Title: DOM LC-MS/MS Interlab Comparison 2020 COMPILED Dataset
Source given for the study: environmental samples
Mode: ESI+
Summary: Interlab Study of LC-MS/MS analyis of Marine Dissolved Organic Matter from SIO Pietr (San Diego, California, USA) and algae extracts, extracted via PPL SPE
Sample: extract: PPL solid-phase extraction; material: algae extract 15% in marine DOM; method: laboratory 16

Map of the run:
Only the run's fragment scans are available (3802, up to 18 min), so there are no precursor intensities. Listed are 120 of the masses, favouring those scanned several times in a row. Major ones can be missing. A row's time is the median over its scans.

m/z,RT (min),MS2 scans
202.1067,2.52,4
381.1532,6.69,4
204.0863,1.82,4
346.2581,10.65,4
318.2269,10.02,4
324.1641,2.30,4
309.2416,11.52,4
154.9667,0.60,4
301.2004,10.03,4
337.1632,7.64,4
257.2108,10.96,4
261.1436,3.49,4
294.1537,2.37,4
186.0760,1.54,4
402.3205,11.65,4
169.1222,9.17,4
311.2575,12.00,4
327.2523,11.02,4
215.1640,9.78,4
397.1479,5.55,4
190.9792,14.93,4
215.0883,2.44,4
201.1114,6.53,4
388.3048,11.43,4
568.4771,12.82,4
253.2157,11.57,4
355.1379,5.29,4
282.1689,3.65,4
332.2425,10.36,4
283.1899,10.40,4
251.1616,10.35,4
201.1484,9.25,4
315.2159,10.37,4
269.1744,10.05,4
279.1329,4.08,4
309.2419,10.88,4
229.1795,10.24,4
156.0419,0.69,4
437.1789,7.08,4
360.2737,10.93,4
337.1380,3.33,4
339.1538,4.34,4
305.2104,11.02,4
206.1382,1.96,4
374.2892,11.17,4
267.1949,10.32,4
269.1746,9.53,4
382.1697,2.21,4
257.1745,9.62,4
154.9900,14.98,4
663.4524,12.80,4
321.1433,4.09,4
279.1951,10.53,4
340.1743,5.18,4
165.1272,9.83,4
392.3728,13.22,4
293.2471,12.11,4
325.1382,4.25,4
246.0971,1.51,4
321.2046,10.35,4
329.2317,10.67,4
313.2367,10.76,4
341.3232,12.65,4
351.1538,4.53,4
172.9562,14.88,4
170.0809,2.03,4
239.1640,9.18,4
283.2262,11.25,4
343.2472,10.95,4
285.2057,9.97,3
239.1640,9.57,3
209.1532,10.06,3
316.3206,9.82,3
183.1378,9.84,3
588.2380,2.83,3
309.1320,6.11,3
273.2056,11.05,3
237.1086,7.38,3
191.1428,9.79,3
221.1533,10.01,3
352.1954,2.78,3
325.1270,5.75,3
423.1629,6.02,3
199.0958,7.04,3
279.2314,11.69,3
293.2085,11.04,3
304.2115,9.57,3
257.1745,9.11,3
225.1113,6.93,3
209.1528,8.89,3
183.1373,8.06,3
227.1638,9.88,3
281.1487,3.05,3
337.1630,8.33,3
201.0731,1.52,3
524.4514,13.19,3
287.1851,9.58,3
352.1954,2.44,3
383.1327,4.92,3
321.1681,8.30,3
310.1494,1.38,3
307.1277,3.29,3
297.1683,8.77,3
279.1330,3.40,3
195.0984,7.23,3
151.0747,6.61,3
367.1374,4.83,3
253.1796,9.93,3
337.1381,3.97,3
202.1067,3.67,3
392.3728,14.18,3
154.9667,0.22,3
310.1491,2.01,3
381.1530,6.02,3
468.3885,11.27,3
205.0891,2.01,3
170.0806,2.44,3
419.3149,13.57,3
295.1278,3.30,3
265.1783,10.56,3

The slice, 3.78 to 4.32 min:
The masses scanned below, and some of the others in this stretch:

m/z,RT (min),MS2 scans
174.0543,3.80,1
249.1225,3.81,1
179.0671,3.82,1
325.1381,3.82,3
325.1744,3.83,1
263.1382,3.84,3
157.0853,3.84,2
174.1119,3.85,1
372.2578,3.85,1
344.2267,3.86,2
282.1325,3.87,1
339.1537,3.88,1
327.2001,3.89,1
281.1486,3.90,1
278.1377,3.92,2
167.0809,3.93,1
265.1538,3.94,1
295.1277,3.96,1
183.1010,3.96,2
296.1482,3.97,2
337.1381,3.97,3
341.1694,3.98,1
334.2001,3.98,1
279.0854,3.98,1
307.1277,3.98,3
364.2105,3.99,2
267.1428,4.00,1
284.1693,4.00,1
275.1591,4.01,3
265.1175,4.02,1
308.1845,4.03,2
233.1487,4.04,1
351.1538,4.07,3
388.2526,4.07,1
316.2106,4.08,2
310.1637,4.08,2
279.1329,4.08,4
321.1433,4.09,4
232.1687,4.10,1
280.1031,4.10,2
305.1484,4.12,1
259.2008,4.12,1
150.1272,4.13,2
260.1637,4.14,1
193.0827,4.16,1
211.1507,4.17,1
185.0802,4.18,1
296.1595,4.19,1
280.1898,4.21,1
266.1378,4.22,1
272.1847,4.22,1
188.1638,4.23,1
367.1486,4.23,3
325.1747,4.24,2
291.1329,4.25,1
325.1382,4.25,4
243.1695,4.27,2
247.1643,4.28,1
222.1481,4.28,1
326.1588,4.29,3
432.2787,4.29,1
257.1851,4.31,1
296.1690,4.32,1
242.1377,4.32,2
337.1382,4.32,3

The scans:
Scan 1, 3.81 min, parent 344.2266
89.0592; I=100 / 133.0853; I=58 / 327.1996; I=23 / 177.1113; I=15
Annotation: Best structure, with high confidence: heptaethylene glycol, OCCOCCOCCOCCOCCOCCOCCO (C14H30O8, [M+NH4]+). Confidence 0.96. Class: Organooxygen compounds.
Structure candidates for C14H30O8 [M+NH4]+, most likely first:
heptaethylene glycol, OCCOCCOCCOCCOCCOCCOCCO 96%
none of these 4%
Annotated peaks:
89.0592: C4H9O2+ (*CCOCCO)
133.0853: C6H13O3+ (*CCOCCOCCO)
177.1113: C8H17O4+ (*CCOCCOCCOCCO)
327.1996: C14H31O8+ loss of NH3

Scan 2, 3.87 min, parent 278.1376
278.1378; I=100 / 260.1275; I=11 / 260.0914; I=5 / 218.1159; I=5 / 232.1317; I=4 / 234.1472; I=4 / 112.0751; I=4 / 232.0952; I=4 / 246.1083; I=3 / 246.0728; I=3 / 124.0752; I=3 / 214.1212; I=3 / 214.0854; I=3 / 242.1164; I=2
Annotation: Composition C15H20NO4+; not identified further. Confidence 0.97.
Annotated peaks:
112.0751: C6H10NO+ loss of C9H10O3
124.0752: C7H10NO+ loss of C8H10O3
214.0854: C13H12NO2+
214.1212: C14H16NO+ loss of CH2O2 + H2O
218.1159: C13H16NO2+ loss of C2H4O2
232.0952: C13H14NO3+ loss of C2H6O
232.1317: C14H18NO2+ loss of CH2O2
234.1472: C14H20NO2+ loss of CO2
242.1164: C15H16NO2+ loss of 2 H2O
260.1275: C15H18NO3+ loss of H2O
278.1378: C15H20NO4+ precursor

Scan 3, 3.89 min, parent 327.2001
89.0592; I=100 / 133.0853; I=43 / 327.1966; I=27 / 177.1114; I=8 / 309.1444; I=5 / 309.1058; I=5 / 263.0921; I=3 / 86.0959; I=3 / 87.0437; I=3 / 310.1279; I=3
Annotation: Comes out with scan 1, and the two masses fit one molecule, C14H30O8, as [M+NH4]+ there and [M+H]+ here. [M+H]+ of C14H30O8; a weak lead is heptaethylene glycol, OCCOCCOCCOCCOCCOCCOCCO or something close to it. Confidence 0.68.
Structure candidates for C14H30O8 [M+H]+, most likely first:
heptaethylene glycol, OCCOCCOCCOCCOCCOCCOCCO 13%
none of these 87%
Annotated peaks:
89.0592: C4H9O2+
133.0853: C6H13O3+ loss of C8H18O5
177.1114: C8H17O4+ loss of C6H14O4
327.1966: C14H31O8+ precursor

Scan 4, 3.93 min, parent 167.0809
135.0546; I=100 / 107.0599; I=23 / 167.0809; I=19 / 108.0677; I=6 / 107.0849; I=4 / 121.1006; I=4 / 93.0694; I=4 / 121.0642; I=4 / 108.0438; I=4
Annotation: Likely formula C8H10N2O2 ([M+H]+, ion C8H11N2O2+). Confidence 0.98.
Annotated peaks:
93.0694: C7H9+ loss of CH2N2O2
107.0599: C6H7N2+ loss of C2H4O2
135.0546: C7H7N2O+ loss of CH4O
167.0809: C8H11N2O2+ precursor

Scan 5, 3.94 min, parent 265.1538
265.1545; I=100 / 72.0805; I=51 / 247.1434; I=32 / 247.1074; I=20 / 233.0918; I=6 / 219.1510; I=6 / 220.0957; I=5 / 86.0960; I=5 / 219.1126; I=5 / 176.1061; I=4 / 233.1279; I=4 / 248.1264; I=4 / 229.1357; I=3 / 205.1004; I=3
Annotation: Composition C14H21N2O3+; not identified further. Confidence 0.99.
Annotated peaks:
72.0805: C4H10N+ loss of C10H11NO3
86.0960: C5H12N+ loss of C9H9NO3
176.1061: C11H14NO+ loss of C3H7NO2
219.1126: C12H15N2O2+ loss of C2H6O
220.0957: C12H14NO3+ loss of C2H7N
233.1279: C13H17N2O2+ loss of CH4O
247.1434: C14H19N2O2+ loss of H2O
248.1264: C14H18NO3+ loss of NH3
265.1545: C14H21N2O3+ precursor

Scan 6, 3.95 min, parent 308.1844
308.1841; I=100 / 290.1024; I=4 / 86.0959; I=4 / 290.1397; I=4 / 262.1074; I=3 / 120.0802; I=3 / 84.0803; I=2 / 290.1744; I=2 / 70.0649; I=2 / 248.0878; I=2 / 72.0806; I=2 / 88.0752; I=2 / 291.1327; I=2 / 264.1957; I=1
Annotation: Likely formula C17H25NO4 ([M+H]+, ion C17H26NO4+). This scan alone may not settle the call. Confidence 0.72.
Annotated peaks:
70.0649: C4H8N+
72.0806: C4H10N+
84.0803: C5H10N+
86.0959: C5H12N+
88.0752: C4H10NO+
120.0802: C8H10N+ loss of C9H16O4
264.1957: C16H26NO2+ loss of CO2
290.1744: C17H24NO3+ loss of H2O
308.1841: C17H26NO4+ precursor

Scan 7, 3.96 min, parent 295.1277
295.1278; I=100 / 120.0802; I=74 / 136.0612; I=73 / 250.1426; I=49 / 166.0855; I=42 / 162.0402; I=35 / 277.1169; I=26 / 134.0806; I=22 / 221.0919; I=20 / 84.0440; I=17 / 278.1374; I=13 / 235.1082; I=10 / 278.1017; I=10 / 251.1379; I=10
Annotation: Likely formula C14H18N2O5 ([M+H]+, ion C14H19N2O5+). Confidence 0.93.
Annotated peaks:
84.0440: C4H6NO+
120.0802: C8H10N+ loss of C6H9NO5
134.0806: C5H12NO3+ loss of C9H7NO2
162.0402: C5H8NO5+ loss of C9H11N
166.0855: C9H12NO2+ loss of C5H7NO3
221.0919: C11H13N2O3+ loss of C3H6O2
235.1082: C12H15N2O3+ loss of C2H4O2
251.1379: C13H19N2O3+ loss of CO2
277.1169: C14H17N2O4+ loss of H2O
278.1017: C14H16NO5+ loss of NH3
295.1278: C14H19N2O5+ precursor

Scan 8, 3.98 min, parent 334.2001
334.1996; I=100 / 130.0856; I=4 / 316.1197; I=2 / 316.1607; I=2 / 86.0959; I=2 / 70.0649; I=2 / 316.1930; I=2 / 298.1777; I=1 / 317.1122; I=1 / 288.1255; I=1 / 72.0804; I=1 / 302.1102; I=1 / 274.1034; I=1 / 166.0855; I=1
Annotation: Best ion formula, uncertain: C19H28NO4+. Confidence 0.87.
Structure candidates for C19H27NO4 [M+H]+, most likely first:
Drotebanol, COc1ccc2c(c1OC)C13CCN(C)C(C2)C1(O)CCC(O)C3 24%
none of these 76%
Annotated peaks:
70.0649: C4H8N+
72.0804: C4H10N+
86.0959: C5H12N+
130.0856: C6H12NO2+
166.0855: C9H12NO2+ loss of C10H16O2
334.1996: C19H28NO4+ precursor

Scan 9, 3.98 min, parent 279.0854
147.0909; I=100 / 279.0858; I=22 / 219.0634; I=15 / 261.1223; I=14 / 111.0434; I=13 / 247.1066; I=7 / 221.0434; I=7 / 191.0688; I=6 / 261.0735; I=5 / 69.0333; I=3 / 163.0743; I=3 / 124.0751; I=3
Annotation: Composition C14H15O6+; not identified further. This scan alone may not settle the call.

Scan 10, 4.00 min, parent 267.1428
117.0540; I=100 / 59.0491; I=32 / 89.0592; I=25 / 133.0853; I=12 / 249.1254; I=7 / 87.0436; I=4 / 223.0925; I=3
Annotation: Likely formula C11H22O7 ([M+H]+, ion C11H23O7+). Confidence 0.97. Class: Carboxylic acids and derivatives.
Structure candidates for C11H22O7 [M+H]+, most likely first:
COC(=O)COCCOCCOCCOCCO 22%
none of these 78%
Annotated peaks:
59.0491: C3H7O+
87.0436: C4H7O2+ loss of C7H16O5
89.0592: C4H9O2+ loss of C7H14O5
117.0540: C5H9O3+ loss of C6H14O4
133.0853: C6H13O3+ loss of C5H10O4

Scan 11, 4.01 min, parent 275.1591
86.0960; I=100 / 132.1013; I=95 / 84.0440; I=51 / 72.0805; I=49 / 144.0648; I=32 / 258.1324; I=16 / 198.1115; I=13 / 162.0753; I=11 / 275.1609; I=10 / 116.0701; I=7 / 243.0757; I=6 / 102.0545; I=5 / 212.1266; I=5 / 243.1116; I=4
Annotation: Level 3: related to the [M+H]+ ion of gamma-Glutamylleucine, CC(C)CC(NC(=O)CCC(N)C(=O)O)C(=O)O, with +CH2 (+14.0157 Da). (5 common, 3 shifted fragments) Formula C12H22N2O5, [M+H]+. Suggests one more CH2 (methylated form or homolog). Treat the relationship as a lead only.
Annotated peaks:
84.0440: C4H6NO+ loss of C8H17NO4
86.0960: C5H12N+ loss of C7H11NO5
102.0545: C4H8NO2+ loss of C8H15NO3
116.0701: C5H10NO2+ loss of C7H13NO3
132.1013: C6H14NO2+ loss of C6H9NO3
144.0648: C6H10NO3+ loss of C6H13NO2
198.1115: C10H16NO3+ loss of C2H7NO2
212.1266: C11H18NO3+ loss of CH5NO2
258.1324: C12H20NO5+ loss of NH3
275.1609: C12H23N2O5+ precursor

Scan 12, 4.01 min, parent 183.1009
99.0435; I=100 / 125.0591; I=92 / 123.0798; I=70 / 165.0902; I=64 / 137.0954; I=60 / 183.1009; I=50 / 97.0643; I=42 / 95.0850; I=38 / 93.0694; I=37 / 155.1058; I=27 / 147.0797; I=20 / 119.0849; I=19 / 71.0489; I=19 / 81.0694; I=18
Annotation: Composition C10H15O3+; not identified further. Confidence 1.00.
Annotated peaks:
71.0489: C4H7O+ loss of C6H8O2
81.0694: C6H9+ loss of C4H6O3
93.0694: C7H9+ loss of C3H6O3
95.0850: C7H11+ loss of C3H4O3
97.0643: C6H9O+ loss of C4H6O2
99.0435: C5H7O2+ loss of C5H8O
119.0849: C9H11+ loss of CH2O2 + H2O
123.0798: C8H11O+ loss of C2H4O2
125.0591: C7H9O2+ loss of C3H6O
137.0954: C9H13O+ loss of CH2O2
147.0797: C10H11O+ loss of 2 H2O
155.1058: C9H15O2+ loss of CO
165.0902: C10H13O2+ loss of H2O
183.1009: C10H15O3+ precursor

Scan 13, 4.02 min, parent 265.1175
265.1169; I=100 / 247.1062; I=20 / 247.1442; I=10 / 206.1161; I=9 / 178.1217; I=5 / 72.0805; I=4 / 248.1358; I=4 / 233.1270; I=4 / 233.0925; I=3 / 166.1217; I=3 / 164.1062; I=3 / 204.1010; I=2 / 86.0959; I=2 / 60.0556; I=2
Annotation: Composition C13H17N2O4+; not identified further. Confidence 0.94.
Annotated peaks:
72.0805: C4H10N+ loss of C9H7NO4
86.0959: C5H12N+ loss of C8H5NO4
164.1062: C10H14NO+ loss of C3H3NO3
166.1217: C10H16NO+ loss of C3HNO3
178.1217: C11H16NO+ loss of C2HNO3
204.1010: C12H14NO2+ loss of CH3NO2
206.1161: C12H16NO2+ loss of CHNO2
233.0925: C12H13N2O3+ loss of CH4O
247.1062: C13H15N2O3+ loss of H2O
265.1169: C13H17N2O4+ precursor

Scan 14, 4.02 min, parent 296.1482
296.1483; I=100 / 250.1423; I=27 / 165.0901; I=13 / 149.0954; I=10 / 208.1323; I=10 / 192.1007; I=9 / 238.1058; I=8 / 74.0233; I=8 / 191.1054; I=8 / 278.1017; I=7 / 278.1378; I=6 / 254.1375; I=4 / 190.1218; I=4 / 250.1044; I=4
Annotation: Likely formula C15H21NO5 ([M+H]+, ion C15H22NO5+). Confidence 0.88.
Annotated peaks:
74.0233: C2H4NO2+
149.0954: C10H13O+ loss of C5H9NO4
165.0901: C10H13O2+ loss of C5H9NO3
190.1218: C12H16NO+ loss of C3H6O4
191.1054: C12H15O2+ loss of C3H7NO3
192.1007: C11H14NO2+ loss of C4H8O3
208.1323: C12H18NO2+ loss of C3H4O3
238.1058: C12H16NO4+ loss of C3H6O
250.1423: C14H20NO3+ loss of CH2O2
254.1375: C13H20NO4+ loss of C2H2O
278.1378: C15H20NO4+ loss of H2O
296.1483: C15H22NO5+ precursor

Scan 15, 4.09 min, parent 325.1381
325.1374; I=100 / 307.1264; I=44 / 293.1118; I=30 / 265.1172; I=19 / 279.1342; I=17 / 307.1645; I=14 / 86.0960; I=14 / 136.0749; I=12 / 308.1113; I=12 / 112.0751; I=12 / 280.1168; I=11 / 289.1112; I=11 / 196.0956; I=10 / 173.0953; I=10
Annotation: Likely formula C15H20N2O6 ([M+H]+, ion C15H21N2O6+). This scan alone may not settle the call. Confidence 0.78.
Annotated peaks:
86.0960: C5H12N+
112.0751: C6H10NO+
136.0749: C8H10NO+ loss of C7H11NO5
173.0953: C12H13O+ loss of C3H8N2O5
196.0956: C10H14NO3+ loss of C5H7NO3
265.1172: C13H17N2O4+ loss of C2H4O2
279.1342: C14H19N2O4+ loss of CH2O2
280.1168: C14H18NO5+ loss of CH3NO
293.1118: C14H17N2O5+ loss of CH4O
308.1113: C15H18NO6+ loss of NH3
325.1374: C15H21N2O6+ precursor

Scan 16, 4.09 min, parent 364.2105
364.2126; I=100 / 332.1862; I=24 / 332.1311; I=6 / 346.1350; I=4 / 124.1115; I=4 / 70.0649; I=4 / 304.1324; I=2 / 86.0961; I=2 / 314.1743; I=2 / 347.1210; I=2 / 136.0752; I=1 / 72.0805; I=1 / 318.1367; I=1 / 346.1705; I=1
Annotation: Best ion formula, uncertain: C20H30NO5+. Confidence 0.61.
Annotated peaks:
70.0649: C4H8N+
72.0805: C4H10N+
86.0961: C5H12N+
124.1115: C8H14N+
136.0752: C8H10NO+
314.1743: C19H24NO3+
332.1862: C19H26NO4+ loss of CH4O
364.2126: C20H30NO5+ precursor

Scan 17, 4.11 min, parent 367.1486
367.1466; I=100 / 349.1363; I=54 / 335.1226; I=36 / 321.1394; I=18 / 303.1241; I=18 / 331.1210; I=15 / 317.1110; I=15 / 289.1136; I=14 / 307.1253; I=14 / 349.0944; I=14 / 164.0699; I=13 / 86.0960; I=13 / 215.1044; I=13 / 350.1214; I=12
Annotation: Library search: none. Formula: undetermined. Precursor loses NH3 to 350.1214, CH4O to 335.1226, C8H13NO5 to 164.0699. Fragments with one fitting formula: 86.0960 C5H12N+. Often a marker: 86.0960 (leucine or isoleucine immonium); isomers are possible.

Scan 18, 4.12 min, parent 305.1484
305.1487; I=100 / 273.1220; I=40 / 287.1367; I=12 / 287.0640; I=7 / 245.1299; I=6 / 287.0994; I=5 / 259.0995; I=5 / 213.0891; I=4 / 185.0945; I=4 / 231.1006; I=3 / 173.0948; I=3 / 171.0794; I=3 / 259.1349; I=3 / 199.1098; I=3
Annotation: Composition C16H21N2O4+; not identified further. This scan alone may not settle the call. Confidence 0.96.
Annotated peaks:
171.0794: C12H11O+ loss of C4H10N2O3
173.0948: C12H13O+ loss of C4H8N2O3
231.1006: C14H15O3+ loss of C2H6N2O
273.1220: C15H17N2O3+ loss of CH4O
305.1487: C16H21N2O4+ precursor

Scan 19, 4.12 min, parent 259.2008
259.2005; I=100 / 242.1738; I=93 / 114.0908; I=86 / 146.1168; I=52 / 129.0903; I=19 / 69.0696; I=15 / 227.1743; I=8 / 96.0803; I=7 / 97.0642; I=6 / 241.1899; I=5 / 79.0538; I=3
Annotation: Likely formula C13H26N2O3 ([M+H]+, ion C13H27N2O3+). Confidence 0.97. Class: Fatty Acyls.
Structure candidates for C13H26N2O3 [M+H]+, most likely first:
methyl 6-(6-aminohexanoylamino)hexanoate, COC(=O)CCCCCNC(=O)CCCCCN (in silico) 21%
none of these 79%
Annotated peaks:
69.0696: C5H9+ loss of C8H18N2O3
96.0803: C6H10N+ loss of C7H17NO3
97.0642: C6H9O+ loss of C7H18N2O2
114.0908: C6H12NO+ loss of C7H15NO2
129.0903: C7H13O2+ loss of C6H14N2O
146.1168: C7H16NO2+ loss of C6H11NO
227.1743: C12H23N2O2+ loss of CH4O
241.1899: C13H25N2O2+ loss of H2O
242.1738: C13H24NO3+ loss of NH3
259.2005: C13H27N2O3+ precursor

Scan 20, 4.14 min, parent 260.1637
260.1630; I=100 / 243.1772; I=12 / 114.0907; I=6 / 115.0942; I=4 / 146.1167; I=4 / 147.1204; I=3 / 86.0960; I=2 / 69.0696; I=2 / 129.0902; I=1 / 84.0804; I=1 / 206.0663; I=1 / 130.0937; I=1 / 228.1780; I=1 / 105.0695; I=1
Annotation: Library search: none. Formula: undetermined. Fragments with one fitting formula: 105.0695 C8H9+, 86.0960 C5H12N+, 84.0804 C5H10N+, 69.0696 C5H9+.

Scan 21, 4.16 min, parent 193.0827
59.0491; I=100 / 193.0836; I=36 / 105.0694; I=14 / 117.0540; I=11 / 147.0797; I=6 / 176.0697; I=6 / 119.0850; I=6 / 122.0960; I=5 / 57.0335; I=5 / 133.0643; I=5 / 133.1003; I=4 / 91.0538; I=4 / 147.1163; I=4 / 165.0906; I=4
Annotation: Likely formula C9H14O3 ([M+Na]+, ion C9H14NaO3+). This scan alone may not settle the call. Confidence 0.71.
Annotated peaks:
57.0335: C3H5O+ loss of C6H9NaO2
59.0491: C3H7O+ loss of C6H7NaO2
105.0694: C8H9+
117.0540: C5H9O3+ loss of C4H5Na
119.0850: C9H11+
133.0643: C9H9O+
193.0836: C9H14NaO3+ precursor

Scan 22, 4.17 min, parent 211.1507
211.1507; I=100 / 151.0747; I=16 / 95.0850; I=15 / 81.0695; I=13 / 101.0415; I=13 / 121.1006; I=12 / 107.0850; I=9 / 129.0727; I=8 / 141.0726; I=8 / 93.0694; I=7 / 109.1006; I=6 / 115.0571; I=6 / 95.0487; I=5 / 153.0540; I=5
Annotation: Composition C13H23S+; not identified further. Confidence 0.99.
Annotated peaks:
81.0695: C6H9+ loss of C7H14S
93.0694: C7H9+ loss of C6H14S
95.0850: C7H11+ loss of C6H12S
101.0415: C5H9S+ loss of C8H14
107.0850: C8H11+ loss of C5H12S
109.1006: C8H13+ loss of C5H10S
115.0571: C6H11S+ loss of C7H12
121.1006: C9H13+ loss of C4H10S
129.0727: C7H13S+ loss of C6H10
141.0726: C8H13S+ loss of C5H10
211.1507: C13H23S+ precursor

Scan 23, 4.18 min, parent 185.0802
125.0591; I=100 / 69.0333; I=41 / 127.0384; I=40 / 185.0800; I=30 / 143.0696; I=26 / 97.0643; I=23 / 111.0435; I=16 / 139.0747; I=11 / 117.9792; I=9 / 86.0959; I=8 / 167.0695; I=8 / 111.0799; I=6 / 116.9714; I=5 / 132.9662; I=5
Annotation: Likely formula C9H12O4 ([M+H]+, ion C9H13O4+). Confidence 0.78.
Annotated peaks:
69.0333: C4H5O+ loss of C5H8O3
97.0643: C6H9O+ loss of C3H4O3
111.0435: C6H7O2+ loss of C3H6O2
111.0799: C7H11O+ loss of C2H2O3
125.0591: C7H9O2+ loss of C2H4O2
127.0384: C6H7O3+ loss of C3H6O
139.0747: C8H11O2+ loss of CH2O2
143.0696: C7H11O3+ loss of C2H2O
167.0695: C9H11O3+ loss of H2O
185.0800: C9H13O4+ precursor

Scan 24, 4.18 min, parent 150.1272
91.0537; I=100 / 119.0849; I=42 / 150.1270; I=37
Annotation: Composition C10H16N+; not identified further. Confidence 1.00.
Annotated peaks:
91.0537: C7H7+ loss of C3H9N
119.0849: C9H11+ loss of CH5N
150.1270: C10H16N+ precursor

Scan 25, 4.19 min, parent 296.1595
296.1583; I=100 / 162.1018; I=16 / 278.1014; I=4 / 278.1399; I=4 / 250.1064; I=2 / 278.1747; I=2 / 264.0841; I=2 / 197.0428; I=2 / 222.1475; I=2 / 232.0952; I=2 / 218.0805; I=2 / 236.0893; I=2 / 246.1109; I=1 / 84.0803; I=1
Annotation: Best ion formula, uncertain: C14H22N3O4+. Another ion of the same compound would help confirm this. Confidence 0.66.
Annotated peaks:
84.0803: C5H10N+
162.1018: C9H12N3+ loss of C5H10O4
197.0428: C7H7N3O4+•
218.0805: C12H12NO3+
222.1475: C13H20NO2+ loss of CH2N2O2
232.0952: C13H14NO3+
250.1064: C13H16NO4+ loss of CH6N2
296.1583: C14H22N3O4+ precursor

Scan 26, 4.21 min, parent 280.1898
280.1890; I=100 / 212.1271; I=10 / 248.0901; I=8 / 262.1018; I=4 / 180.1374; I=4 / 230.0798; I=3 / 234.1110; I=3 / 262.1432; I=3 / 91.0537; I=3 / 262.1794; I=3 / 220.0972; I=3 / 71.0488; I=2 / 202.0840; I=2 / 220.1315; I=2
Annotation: Best ion formula, uncertain: C16H26NO3+.

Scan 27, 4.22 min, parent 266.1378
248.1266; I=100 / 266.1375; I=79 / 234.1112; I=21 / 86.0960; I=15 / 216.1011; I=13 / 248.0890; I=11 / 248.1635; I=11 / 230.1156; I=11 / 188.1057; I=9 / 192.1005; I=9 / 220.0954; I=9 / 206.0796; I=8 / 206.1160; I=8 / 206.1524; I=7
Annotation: Composition C14H20NO4+; not identified further. Confidence 1.00.
Annotated peaks:
86.0960: C5H12N+ loss of C9H8O4
188.1057: C12H14NO+ loss of C2H6O3
192.1005: C11H14NO2+ loss of C3H6O2
206.1160: C12H16NO2+ loss of C2H4O2
216.1011: C13H14NO2+
220.0954: C12H14NO3+ loss of C2H6O
234.1112: C13H16NO3+ loss of CH4O
248.1266: C14H18NO3+ loss of H2O
266.1375: C14H20NO4+ precursor

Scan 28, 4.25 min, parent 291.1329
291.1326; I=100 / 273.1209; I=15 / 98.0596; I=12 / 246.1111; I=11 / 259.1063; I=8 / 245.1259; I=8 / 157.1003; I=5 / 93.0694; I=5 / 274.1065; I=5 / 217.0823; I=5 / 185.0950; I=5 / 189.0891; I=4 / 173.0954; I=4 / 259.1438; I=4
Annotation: Composition C15H19N2O4+; not identified further. Confidence 0.99.
Annotated peaks:
93.0694: C7H9+ loss of C8H10N2O4
98.0596: C5H8NO+ loss of C10H11NO3
157.1003: C12H13+ loss of C3H6N2O4
173.0954: C12H13O+ loss of C3H6N2O3
185.0950: C13H13O+ loss of C2H6N2O3
246.1111: C14H16NO3+ loss of CH3NO
259.1063: C14H15N2O3+ loss of CH4O
274.1065: C15H16NO4+ loss of NH3
291.1326: C15H19N2O4+ precursor

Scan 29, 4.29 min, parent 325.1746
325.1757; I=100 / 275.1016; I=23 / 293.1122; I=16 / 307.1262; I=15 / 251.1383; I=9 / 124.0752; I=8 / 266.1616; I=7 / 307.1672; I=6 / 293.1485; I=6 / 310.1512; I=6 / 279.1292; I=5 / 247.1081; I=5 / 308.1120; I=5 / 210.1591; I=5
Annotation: Best ion formula, uncertain: C16H25N2O5+. Another ion of the same compound would help confirm this. Confidence 0.86.
Annotated peaks:
124.0752: C7H10NO+
247.1081: C13H15N2O3+
251.1383: C13H19N2O3+ loss of C3H6O2
266.1616: C14H22N2O3+•
293.1485: C15H21N2O4+ loss of CH4O
310.1512: C15H22N2O5+•
325.1757: C16H25N2O5+ precursor

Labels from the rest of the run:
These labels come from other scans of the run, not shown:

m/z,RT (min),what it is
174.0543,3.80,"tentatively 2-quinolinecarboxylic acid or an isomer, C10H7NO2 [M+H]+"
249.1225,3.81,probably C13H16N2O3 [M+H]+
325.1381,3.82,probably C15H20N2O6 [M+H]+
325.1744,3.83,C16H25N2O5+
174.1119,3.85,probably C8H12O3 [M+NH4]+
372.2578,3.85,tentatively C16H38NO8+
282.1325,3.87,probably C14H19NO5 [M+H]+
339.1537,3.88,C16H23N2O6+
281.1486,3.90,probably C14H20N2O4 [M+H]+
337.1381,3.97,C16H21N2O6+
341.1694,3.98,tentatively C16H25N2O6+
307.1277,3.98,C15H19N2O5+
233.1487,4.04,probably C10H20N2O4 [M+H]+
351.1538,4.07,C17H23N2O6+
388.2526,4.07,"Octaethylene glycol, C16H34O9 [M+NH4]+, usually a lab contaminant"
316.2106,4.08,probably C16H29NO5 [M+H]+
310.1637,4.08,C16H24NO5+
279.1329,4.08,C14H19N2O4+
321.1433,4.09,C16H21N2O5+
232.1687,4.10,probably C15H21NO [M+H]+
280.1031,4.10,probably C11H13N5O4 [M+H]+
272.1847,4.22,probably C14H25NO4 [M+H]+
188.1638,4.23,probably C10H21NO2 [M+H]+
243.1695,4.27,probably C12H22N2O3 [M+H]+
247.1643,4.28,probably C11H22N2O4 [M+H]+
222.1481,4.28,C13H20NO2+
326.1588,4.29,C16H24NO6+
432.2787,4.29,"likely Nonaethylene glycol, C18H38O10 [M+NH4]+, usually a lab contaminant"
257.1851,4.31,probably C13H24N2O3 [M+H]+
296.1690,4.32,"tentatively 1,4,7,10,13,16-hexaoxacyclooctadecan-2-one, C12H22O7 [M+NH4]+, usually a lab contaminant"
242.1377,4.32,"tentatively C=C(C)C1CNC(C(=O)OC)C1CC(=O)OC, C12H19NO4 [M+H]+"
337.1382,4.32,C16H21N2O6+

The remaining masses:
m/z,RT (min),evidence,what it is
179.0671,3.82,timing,probably [M+Na]+ of the molecule that gives 174.1119 (C8H12O3)
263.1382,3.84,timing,probably [M+H-H2O]+ of the molecule that gives 281.1486 (C14H20N2O4)
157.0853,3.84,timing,probably [M+H]+ of the molecule that gives 174.1119 (C8H12O3)
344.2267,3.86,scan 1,"heptaethylene glycol, C14H30O8 [M+NH4]+, usually a lab contaminant"
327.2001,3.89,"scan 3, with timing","probably [M+H]+ of the molecule that gives 344.2267 (heptaethylene glycol), usually a lab contaminant"
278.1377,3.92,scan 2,C15H20NO4+
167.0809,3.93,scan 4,probably C8H10N2O2 [M+H]+
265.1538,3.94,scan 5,C14H21N2O3+
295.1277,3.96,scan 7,probably C14H18N2O5 [M+H]+
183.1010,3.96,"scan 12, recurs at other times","C10H15O3+ (perhaps background, or a peak's tail)"
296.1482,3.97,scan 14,probably C15H21NO5 [M+H]+
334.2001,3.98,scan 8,tentatively C19H28NO4+
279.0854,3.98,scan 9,probably C14H15O6+
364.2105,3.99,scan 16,tentatively C20H30NO5+
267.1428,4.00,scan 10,probably C11H22O7 [M+H]+
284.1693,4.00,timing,probably [M+NH4]+ of the molecule that gives 267.1428 (C11H22O7)
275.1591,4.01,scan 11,probably C12H22N2O5 [M+H]+
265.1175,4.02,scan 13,C13H17N2O4+
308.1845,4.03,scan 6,probably C17H25NO4 [M+H]+
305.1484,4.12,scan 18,probably C16H21N2O4+
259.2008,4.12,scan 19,probably C13H26N2O3 [M+H]+
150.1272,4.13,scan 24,C10H16N+
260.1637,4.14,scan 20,unknown
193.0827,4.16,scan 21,probably C9H14O3 [M+Na]+
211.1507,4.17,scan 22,C13H23S+
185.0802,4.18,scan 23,probably C9H12O4 [M+H]+
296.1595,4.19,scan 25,tentatively C14H22N3O4+
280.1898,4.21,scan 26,tentatively C16H26NO3+
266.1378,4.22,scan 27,C14H20NO4+
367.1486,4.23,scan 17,unknown
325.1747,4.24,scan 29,tentatively C16H25N2O5+
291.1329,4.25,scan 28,C15H19N2O4+
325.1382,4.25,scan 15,probably C15H20N2O6 [M+H]+

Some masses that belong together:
- At 3.85 min, 3 masses probably come from one molecule, C8H12O3: 174.1119 [M+NH4]+, 157.0853 [M+H]+ and 179.0671 [M+Na]+.
- At 3.86 min, 2 masses probably come from one molecule, heptaethylene glycol (C14H30O8), usually a lab contaminant: 344.2267 [M+NH4]+ and 327.2001 [M+H]+.
- At 3.90 min, 2 masses probably come from one molecule, C14H20N2O4: 281.1486 [M+H]+ and 263.1382 [M+H-H2O]+.
- At 4.00 min, 2 masses probably come from one molecule, C11H22O7: 267.1428 [M+H]+ and 284.1693 [M+NH4]+.